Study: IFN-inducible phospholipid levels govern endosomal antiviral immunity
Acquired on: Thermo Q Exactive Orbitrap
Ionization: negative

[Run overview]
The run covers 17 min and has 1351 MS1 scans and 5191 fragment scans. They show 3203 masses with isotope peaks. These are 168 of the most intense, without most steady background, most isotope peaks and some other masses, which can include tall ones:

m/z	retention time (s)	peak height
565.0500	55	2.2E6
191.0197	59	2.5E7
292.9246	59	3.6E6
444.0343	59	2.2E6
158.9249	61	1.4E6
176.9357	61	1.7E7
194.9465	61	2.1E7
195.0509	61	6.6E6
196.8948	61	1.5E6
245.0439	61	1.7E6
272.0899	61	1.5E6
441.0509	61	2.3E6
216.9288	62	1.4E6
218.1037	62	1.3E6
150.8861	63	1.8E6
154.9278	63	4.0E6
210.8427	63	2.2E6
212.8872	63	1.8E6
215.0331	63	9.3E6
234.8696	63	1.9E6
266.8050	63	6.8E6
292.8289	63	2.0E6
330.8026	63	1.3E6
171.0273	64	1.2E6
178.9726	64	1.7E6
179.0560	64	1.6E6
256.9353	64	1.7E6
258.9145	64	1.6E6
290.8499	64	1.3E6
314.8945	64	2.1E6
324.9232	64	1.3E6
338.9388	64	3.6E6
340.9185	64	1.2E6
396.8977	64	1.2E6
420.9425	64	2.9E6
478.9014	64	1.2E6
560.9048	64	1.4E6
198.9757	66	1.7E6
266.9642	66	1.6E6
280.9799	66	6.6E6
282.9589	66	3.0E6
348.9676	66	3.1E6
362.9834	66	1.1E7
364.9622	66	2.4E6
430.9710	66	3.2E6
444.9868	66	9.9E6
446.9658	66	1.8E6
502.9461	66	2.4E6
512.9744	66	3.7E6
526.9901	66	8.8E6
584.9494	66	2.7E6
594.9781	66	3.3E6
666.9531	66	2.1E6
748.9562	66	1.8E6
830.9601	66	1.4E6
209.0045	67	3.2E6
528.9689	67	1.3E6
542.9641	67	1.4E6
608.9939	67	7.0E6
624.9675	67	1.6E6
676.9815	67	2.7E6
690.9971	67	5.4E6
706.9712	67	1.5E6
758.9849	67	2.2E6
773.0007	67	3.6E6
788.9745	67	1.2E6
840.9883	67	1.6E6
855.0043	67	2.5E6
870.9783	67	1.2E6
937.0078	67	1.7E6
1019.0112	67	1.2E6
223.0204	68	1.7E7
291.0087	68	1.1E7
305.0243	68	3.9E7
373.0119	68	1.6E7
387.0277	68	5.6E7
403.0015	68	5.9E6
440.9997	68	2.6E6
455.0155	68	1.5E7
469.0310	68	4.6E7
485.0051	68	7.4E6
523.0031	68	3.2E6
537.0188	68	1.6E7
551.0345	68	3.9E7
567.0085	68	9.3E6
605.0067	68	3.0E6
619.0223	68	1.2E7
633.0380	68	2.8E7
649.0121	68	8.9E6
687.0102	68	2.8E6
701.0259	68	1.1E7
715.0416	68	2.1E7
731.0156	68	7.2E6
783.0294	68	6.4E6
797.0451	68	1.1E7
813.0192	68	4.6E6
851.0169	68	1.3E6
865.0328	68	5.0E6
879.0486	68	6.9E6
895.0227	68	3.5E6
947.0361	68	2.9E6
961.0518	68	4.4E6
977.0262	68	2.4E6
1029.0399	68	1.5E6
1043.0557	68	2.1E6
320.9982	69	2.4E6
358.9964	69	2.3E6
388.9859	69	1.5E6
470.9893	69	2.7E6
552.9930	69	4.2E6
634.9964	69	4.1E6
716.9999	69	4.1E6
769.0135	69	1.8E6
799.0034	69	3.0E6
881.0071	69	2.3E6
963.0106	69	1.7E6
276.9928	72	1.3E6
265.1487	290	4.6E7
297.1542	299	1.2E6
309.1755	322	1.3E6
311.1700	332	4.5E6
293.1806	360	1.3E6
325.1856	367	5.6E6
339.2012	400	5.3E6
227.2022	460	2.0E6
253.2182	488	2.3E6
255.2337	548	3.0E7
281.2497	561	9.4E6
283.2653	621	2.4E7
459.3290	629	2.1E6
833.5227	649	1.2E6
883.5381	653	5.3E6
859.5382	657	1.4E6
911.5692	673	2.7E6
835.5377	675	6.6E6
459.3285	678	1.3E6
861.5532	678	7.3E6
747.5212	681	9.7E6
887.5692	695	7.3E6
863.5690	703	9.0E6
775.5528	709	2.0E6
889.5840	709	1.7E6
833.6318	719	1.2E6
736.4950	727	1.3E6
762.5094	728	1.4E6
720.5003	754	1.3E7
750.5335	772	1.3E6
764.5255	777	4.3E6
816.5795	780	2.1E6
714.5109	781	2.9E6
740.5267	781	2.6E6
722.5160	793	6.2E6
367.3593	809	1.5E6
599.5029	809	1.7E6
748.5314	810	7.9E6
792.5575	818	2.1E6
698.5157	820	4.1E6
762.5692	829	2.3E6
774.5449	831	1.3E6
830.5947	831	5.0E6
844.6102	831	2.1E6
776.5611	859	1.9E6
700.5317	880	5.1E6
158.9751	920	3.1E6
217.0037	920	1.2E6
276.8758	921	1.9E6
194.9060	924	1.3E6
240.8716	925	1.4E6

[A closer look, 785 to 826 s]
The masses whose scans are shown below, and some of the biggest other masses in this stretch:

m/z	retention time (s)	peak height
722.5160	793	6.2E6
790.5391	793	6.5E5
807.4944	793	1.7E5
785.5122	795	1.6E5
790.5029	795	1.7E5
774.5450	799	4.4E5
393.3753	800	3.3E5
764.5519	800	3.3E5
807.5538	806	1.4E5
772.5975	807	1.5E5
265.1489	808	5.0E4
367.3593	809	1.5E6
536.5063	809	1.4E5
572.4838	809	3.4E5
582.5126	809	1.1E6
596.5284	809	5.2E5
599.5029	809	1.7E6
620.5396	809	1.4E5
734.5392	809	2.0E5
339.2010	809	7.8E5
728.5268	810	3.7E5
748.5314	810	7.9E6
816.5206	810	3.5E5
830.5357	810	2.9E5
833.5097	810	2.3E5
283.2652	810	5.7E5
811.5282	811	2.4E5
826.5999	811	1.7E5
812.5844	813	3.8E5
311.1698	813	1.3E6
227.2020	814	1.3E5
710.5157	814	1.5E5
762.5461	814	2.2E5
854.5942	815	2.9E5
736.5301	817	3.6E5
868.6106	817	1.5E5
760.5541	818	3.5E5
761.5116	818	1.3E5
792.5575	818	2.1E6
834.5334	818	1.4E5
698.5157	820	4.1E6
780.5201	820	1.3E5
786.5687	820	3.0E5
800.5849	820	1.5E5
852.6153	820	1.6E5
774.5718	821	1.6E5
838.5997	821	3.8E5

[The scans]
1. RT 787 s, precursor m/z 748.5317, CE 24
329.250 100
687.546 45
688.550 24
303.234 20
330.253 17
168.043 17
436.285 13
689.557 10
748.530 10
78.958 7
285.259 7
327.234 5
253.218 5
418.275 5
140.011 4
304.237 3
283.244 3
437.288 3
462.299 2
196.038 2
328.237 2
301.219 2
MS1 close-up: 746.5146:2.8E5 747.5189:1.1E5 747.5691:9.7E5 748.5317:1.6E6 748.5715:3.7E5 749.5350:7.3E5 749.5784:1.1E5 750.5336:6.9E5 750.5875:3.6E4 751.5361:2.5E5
The ion is C43H75NO7P-. Confidence 0.98. Likely class: Glycerophospholipids.
Peak assignments:
168.043: C4H11NO4P-
253.218: C16H29O2-
285.259: C21H33-
303.234: C20H31O2-
327.234: C22H31O2-
329.250: C22H33O2-
418.275: C21H41NO5P-
436.285: C21H43NO6P-
748.530: precursor

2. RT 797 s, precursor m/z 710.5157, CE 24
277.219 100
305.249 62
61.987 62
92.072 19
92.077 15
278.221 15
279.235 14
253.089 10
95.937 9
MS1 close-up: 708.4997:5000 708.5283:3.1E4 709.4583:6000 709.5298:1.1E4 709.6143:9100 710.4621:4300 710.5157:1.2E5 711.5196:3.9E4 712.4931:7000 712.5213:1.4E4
The ion is C40H73NO7P-. Confidence 0.96.
Peak assignments:
92.072: C3H10NO2-
277.219: C18H29O2-
305.249: C20H33O2-

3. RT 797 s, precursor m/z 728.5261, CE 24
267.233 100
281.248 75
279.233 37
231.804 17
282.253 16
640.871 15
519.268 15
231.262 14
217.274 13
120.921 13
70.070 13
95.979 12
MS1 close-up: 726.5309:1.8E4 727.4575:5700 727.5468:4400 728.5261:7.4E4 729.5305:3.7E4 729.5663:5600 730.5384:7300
Likely formula C40H76NO8P ([M-H]-, ion C40H75NO8P-). Confidence 0.93. Likely class: Glycerophospholipids. This scan alone may not settle the call.
Peak assignments:
267.233: C17H31O2-
279.233: C18H31O2-
281.248: C18H33O2-

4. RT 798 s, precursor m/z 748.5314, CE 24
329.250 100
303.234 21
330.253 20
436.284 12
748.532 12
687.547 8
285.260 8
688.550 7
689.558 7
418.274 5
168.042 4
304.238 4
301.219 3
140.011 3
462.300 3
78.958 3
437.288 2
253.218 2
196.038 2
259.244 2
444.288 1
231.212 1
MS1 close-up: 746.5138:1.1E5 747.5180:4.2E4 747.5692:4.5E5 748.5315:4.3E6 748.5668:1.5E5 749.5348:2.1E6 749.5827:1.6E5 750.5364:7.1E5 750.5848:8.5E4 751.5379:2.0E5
Likely formula C43H76NO7P ([M-H]-, ion C43H75NO7P-). Confidence 0.96. Likely class: Glycerophospholipids.
Peak assignments:
285.260: C21H33-
303.234: C20H31O2-
329.250: C22H33O2-
418.274: C21H41NO5P-
436.284: C21H43NO6P-
748.532: precursor

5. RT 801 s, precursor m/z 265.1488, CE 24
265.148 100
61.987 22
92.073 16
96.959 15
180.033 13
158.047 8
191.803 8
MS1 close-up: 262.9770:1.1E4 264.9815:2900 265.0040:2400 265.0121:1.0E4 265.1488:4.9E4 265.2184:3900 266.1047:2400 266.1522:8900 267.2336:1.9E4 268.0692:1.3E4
Ion formula probably C12H25O4S-.

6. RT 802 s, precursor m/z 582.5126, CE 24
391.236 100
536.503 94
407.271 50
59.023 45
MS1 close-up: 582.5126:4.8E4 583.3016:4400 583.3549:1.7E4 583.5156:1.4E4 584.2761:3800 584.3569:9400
Ion formula probably C35H68NO5-. Much of the strong signal is not assigned to this ion.

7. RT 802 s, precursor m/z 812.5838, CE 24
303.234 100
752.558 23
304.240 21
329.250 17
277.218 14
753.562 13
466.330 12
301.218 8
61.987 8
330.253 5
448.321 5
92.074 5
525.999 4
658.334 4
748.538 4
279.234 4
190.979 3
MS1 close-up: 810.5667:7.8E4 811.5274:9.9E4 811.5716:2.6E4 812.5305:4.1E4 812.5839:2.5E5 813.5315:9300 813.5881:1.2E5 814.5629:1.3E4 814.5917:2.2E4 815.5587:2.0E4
Likely formula C44H82NO7P ([M+HCOO]-, ion C45H83NO9P-). Confidence 0.91.
Peak assignments:
277.218: C18H29O2-
301.218: C20H29O2-
303.234: C20H31O2-
329.250: C22H33O2-
448.321: C23H47NO5P-
466.330: C27H46O6-•

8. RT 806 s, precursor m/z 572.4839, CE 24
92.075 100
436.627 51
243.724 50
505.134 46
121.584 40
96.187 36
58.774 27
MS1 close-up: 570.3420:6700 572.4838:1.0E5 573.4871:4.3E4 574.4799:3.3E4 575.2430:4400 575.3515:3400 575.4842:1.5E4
Elutes with scan 6, and the two masses fit one molecule, C34H67NO3, as [M+HCOO]- there and [M+Cl]- here. The ion is then C34H67ClNO3-.

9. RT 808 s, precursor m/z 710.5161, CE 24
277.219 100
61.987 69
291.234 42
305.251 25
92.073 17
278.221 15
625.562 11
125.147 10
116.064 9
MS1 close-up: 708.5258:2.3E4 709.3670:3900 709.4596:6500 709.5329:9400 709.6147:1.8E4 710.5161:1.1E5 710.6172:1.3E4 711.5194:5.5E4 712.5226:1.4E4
The ion is C40H73NO7P-.

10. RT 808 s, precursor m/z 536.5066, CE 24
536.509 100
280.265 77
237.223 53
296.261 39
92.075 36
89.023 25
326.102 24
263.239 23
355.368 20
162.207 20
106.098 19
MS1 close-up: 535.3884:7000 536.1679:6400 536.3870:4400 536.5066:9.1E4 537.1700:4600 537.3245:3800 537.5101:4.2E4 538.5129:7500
Comes out with scan 6, and together they fit one molecule, C34H67NO3, as [M+HCOO]- there and [M-H]- here. Probably Cer 34:1;O2, C34H67NO3, as [M-H]-.

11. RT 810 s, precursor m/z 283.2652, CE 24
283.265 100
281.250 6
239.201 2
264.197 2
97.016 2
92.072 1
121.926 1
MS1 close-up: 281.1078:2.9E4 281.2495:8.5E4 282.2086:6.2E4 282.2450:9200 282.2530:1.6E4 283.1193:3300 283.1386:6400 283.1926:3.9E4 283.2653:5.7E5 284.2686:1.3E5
The ion is C18H35O2-. May be an in-source fragment.

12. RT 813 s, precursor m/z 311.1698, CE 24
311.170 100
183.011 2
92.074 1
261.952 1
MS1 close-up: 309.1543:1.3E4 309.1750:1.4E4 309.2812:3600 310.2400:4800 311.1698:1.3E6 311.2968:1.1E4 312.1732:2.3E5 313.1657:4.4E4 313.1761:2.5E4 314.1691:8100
The ion is C17H27O3S-. This scan alone may not settle the call.

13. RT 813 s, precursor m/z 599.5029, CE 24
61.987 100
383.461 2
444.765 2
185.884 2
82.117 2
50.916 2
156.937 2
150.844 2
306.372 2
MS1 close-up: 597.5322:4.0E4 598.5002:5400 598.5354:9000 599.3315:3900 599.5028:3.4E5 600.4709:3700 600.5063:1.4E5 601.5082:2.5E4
Appears at about the same time as scan 10, and together they fit one molecule, C34H67NO3, as [M-H]- there and [M+NO3]- here. From this scan alone: Likely inorganic or metal-containing ion. Confidence 0.65.

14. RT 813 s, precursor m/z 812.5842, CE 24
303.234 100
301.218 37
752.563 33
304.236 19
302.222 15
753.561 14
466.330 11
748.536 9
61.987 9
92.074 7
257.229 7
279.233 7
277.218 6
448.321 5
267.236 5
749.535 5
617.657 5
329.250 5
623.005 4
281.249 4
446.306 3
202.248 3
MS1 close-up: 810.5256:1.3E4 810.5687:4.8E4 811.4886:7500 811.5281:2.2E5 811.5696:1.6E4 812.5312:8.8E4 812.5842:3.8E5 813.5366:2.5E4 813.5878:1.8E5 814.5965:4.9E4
Likely formula C44H82NO7P ([M+HCOO]-, ion C45H83NO9P-). Confidence 0.90.
Peak assignments:
257.229: C19H29-
277.218: C18H29O2-
279.233: C18H31O2-
301.218: C20H29O2-
303.234: C20H31O2-
329.250: C22H33O2-
448.321: C23H47NO5P-
466.330: C23H49NO6P-
752.563: C43H79NO7P-

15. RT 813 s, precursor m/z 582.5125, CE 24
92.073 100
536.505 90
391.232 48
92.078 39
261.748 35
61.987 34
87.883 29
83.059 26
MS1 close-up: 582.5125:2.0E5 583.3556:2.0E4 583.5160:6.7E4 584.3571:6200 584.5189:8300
Comes out with scan 10, and the two masses fit one molecule, C34H67NO3, as [M-H]- there and [M+HCOO]- here. That would make the ion C35H68NO5-.

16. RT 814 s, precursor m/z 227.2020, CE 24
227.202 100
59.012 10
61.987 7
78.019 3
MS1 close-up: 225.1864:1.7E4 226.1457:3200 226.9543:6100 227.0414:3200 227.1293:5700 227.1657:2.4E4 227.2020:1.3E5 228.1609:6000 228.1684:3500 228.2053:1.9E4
The ion is C14H27O2-. May be an in-source fragment.

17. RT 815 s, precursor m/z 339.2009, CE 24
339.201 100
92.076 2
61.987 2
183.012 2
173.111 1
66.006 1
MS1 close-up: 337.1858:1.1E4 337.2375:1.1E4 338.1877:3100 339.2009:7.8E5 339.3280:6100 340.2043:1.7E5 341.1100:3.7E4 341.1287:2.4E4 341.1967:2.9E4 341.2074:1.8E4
Ion formula probably C19H31O3S-. This scan alone may not settle the call.

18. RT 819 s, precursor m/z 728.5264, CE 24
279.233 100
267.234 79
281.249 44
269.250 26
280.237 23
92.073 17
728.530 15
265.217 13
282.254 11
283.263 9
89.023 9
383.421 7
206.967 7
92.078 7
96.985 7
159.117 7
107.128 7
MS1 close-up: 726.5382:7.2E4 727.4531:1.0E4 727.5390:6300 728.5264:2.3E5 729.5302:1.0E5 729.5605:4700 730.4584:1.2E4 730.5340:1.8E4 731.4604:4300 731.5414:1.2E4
Likely formula C40H76NO8P ([M-H]-, ion C40H75NO8P-). Confidence 0.97.
Peak assignments:
265.217: C17H29O2-
267.234: C17H31O2-
269.250: C17H33O2-
279.233: C18H31O2-
281.249: C18H33O2-
728.530: precursor

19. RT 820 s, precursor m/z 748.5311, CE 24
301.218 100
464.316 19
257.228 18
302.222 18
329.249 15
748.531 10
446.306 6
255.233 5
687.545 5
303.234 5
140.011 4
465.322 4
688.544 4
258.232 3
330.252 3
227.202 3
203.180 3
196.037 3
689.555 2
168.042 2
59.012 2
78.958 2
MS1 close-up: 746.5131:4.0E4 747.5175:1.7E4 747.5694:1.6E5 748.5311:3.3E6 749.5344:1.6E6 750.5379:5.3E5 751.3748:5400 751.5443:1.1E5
Likely formula C43H76NO7P ([M-H]-, ion C43H75NO7P-). Confidence 0.97. Likely class: Glycerophospholipids.
Peak assignments:
255.233: C16H31O2-
257.228: C19H29-
301.218: C20H29O2-
303.234: C20H31O2-
329.249: C22H33O2-
446.306: C23H45NO5P-
464.316: C23H47NO6P-
748.531: precursor

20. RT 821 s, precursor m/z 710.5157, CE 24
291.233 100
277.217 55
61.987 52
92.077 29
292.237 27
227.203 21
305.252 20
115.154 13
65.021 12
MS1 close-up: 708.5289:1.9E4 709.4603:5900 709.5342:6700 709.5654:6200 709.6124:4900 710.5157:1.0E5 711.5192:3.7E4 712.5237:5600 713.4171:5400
The ion is C40H73NO7P-. This ion alone may not settle the call. Confidence 0.94.
Peak assignments:
227.203: C14H27O2-
277.217: C18H29O2-
291.233: C19H31O2-

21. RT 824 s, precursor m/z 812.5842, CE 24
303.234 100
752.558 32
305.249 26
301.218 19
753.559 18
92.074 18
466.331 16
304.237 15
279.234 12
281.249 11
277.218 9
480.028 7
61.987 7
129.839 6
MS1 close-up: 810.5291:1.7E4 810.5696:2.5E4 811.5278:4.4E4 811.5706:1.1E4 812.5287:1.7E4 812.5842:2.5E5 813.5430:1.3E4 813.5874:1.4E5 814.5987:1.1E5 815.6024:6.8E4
Likely formula C44H82NO7P ([M+HCOO]-, ion C45H83NO9P-). Confidence 0.91. Likely class: Glycerophospholipids.
Peak assignments:
277.218: C18H29O2-
279.234: C18H31O2-
281.249: C18H33O2-
301.218: C20H29O2-
303.234: C20H31O2-
305.249: C20H33O2-
466.331: C23H49NO6P-

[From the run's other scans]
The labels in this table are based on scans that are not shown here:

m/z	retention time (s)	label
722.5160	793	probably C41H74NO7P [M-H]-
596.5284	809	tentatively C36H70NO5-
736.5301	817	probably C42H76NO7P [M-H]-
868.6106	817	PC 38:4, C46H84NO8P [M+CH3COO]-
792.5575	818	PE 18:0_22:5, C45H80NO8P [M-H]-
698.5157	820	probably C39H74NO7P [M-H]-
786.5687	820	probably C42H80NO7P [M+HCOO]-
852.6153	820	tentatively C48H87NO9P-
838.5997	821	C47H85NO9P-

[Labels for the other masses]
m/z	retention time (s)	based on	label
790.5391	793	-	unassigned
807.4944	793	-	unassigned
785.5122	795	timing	probably [M+NO3]- of the molecule that gives 722.5160 (C41H74NO7P)
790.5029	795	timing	probably [M-H+HCOONa]- of the molecule that gives 722.5160 (C41H74NO7P)
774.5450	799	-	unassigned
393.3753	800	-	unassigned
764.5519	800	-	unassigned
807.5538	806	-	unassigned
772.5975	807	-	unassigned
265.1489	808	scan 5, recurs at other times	tentatively C12H25O4S- (perhaps background, or a peak's tail)
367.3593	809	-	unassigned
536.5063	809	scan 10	likely Cer 34:1;O2, C34H67NO3 [M-H]-
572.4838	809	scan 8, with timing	probably [M+Cl]- of the molecule that gives 536.5063 (likely Cer 34:1;O2)
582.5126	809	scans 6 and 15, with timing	probably [M+HCOO]- of the molecule that gives 536.5063 (likely Cer 34:1;O2)
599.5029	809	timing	probably [M+NO3]- of the molecule that gives 536.5063 (likely Cer 34:1;O2)
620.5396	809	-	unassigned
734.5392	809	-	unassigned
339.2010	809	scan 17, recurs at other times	tentatively C19H31O3S- (perhaps background, or a peak's tail)
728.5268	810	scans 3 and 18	probably C40H76NO8P [M-H]-
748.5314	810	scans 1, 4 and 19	probably C43H76NO7P [M-H]-
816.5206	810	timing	probably [M-H+HCOONa]- of the molecule that gives 748.5314 (C43H76NO7P)
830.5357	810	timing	probably [M-H+CH3COONa]- of the molecule that gives 748.5314 (C43H76NO7P)
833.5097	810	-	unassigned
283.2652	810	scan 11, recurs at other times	probably C18H35O2- (perhaps background, or a peak's tail)
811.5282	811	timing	probably [M+NO3]- of the molecule that gives 748.5314 (C43H76NO7P)
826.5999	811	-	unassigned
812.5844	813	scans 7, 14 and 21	probably C44H82NO7P [M+HCOO]-
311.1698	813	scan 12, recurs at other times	probably C17H27O3S- (perhaps background, or a peak's tail)
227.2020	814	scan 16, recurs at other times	probably C14H27O2- (perhaps background, or a peak's tail)
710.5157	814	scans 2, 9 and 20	C40H73NO7P-
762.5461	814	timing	probably [M+Na-2H]- of the molecule that gives 786.5687 (C42H80NO7P)
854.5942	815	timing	probably [M+HCOO]- of the molecule that gives 868.6106 (PC 38:4)
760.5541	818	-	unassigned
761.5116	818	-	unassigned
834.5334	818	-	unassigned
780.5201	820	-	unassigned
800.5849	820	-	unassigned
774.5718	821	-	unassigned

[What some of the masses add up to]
- At 793 s, 3 masses probably come from one molecule, C41H74NO7P: 722.5160 [M-H]-, 785.5122 [M+NO3]- and 790.5029 [M-H+HCOONa]-.
- At 809 s, 4 masses probably come from one molecule, likely Cer 34:1;O2 (C34H67NO3): 536.5063 [M-H]-, 582.5126 [M+HCOO]-, 572.4838 [M+Cl]- and 599.5029 [M+NO3]-.
- At 810 s, 4 masses probably come from one molecule, C43H76NO7P: 748.5314 [M-H]-, 811.5282 [M+NO3]-, 816.5206 [M-H+HCOONa]- and 830.5357 [M-H+CH3COONa]-.
- At 817 s, 2 masses probably come from one molecule, PC 38:4 (C46H84NO8P): 868.6106 [M+CH3COO]- and 854.5942 [M+HCOO]-.
- At 820 s, 2 masses probably come from one molecule, C42H80NO7P: 786.5687 [M+HCOO]- and 762.5461 [M+Na-2H]-.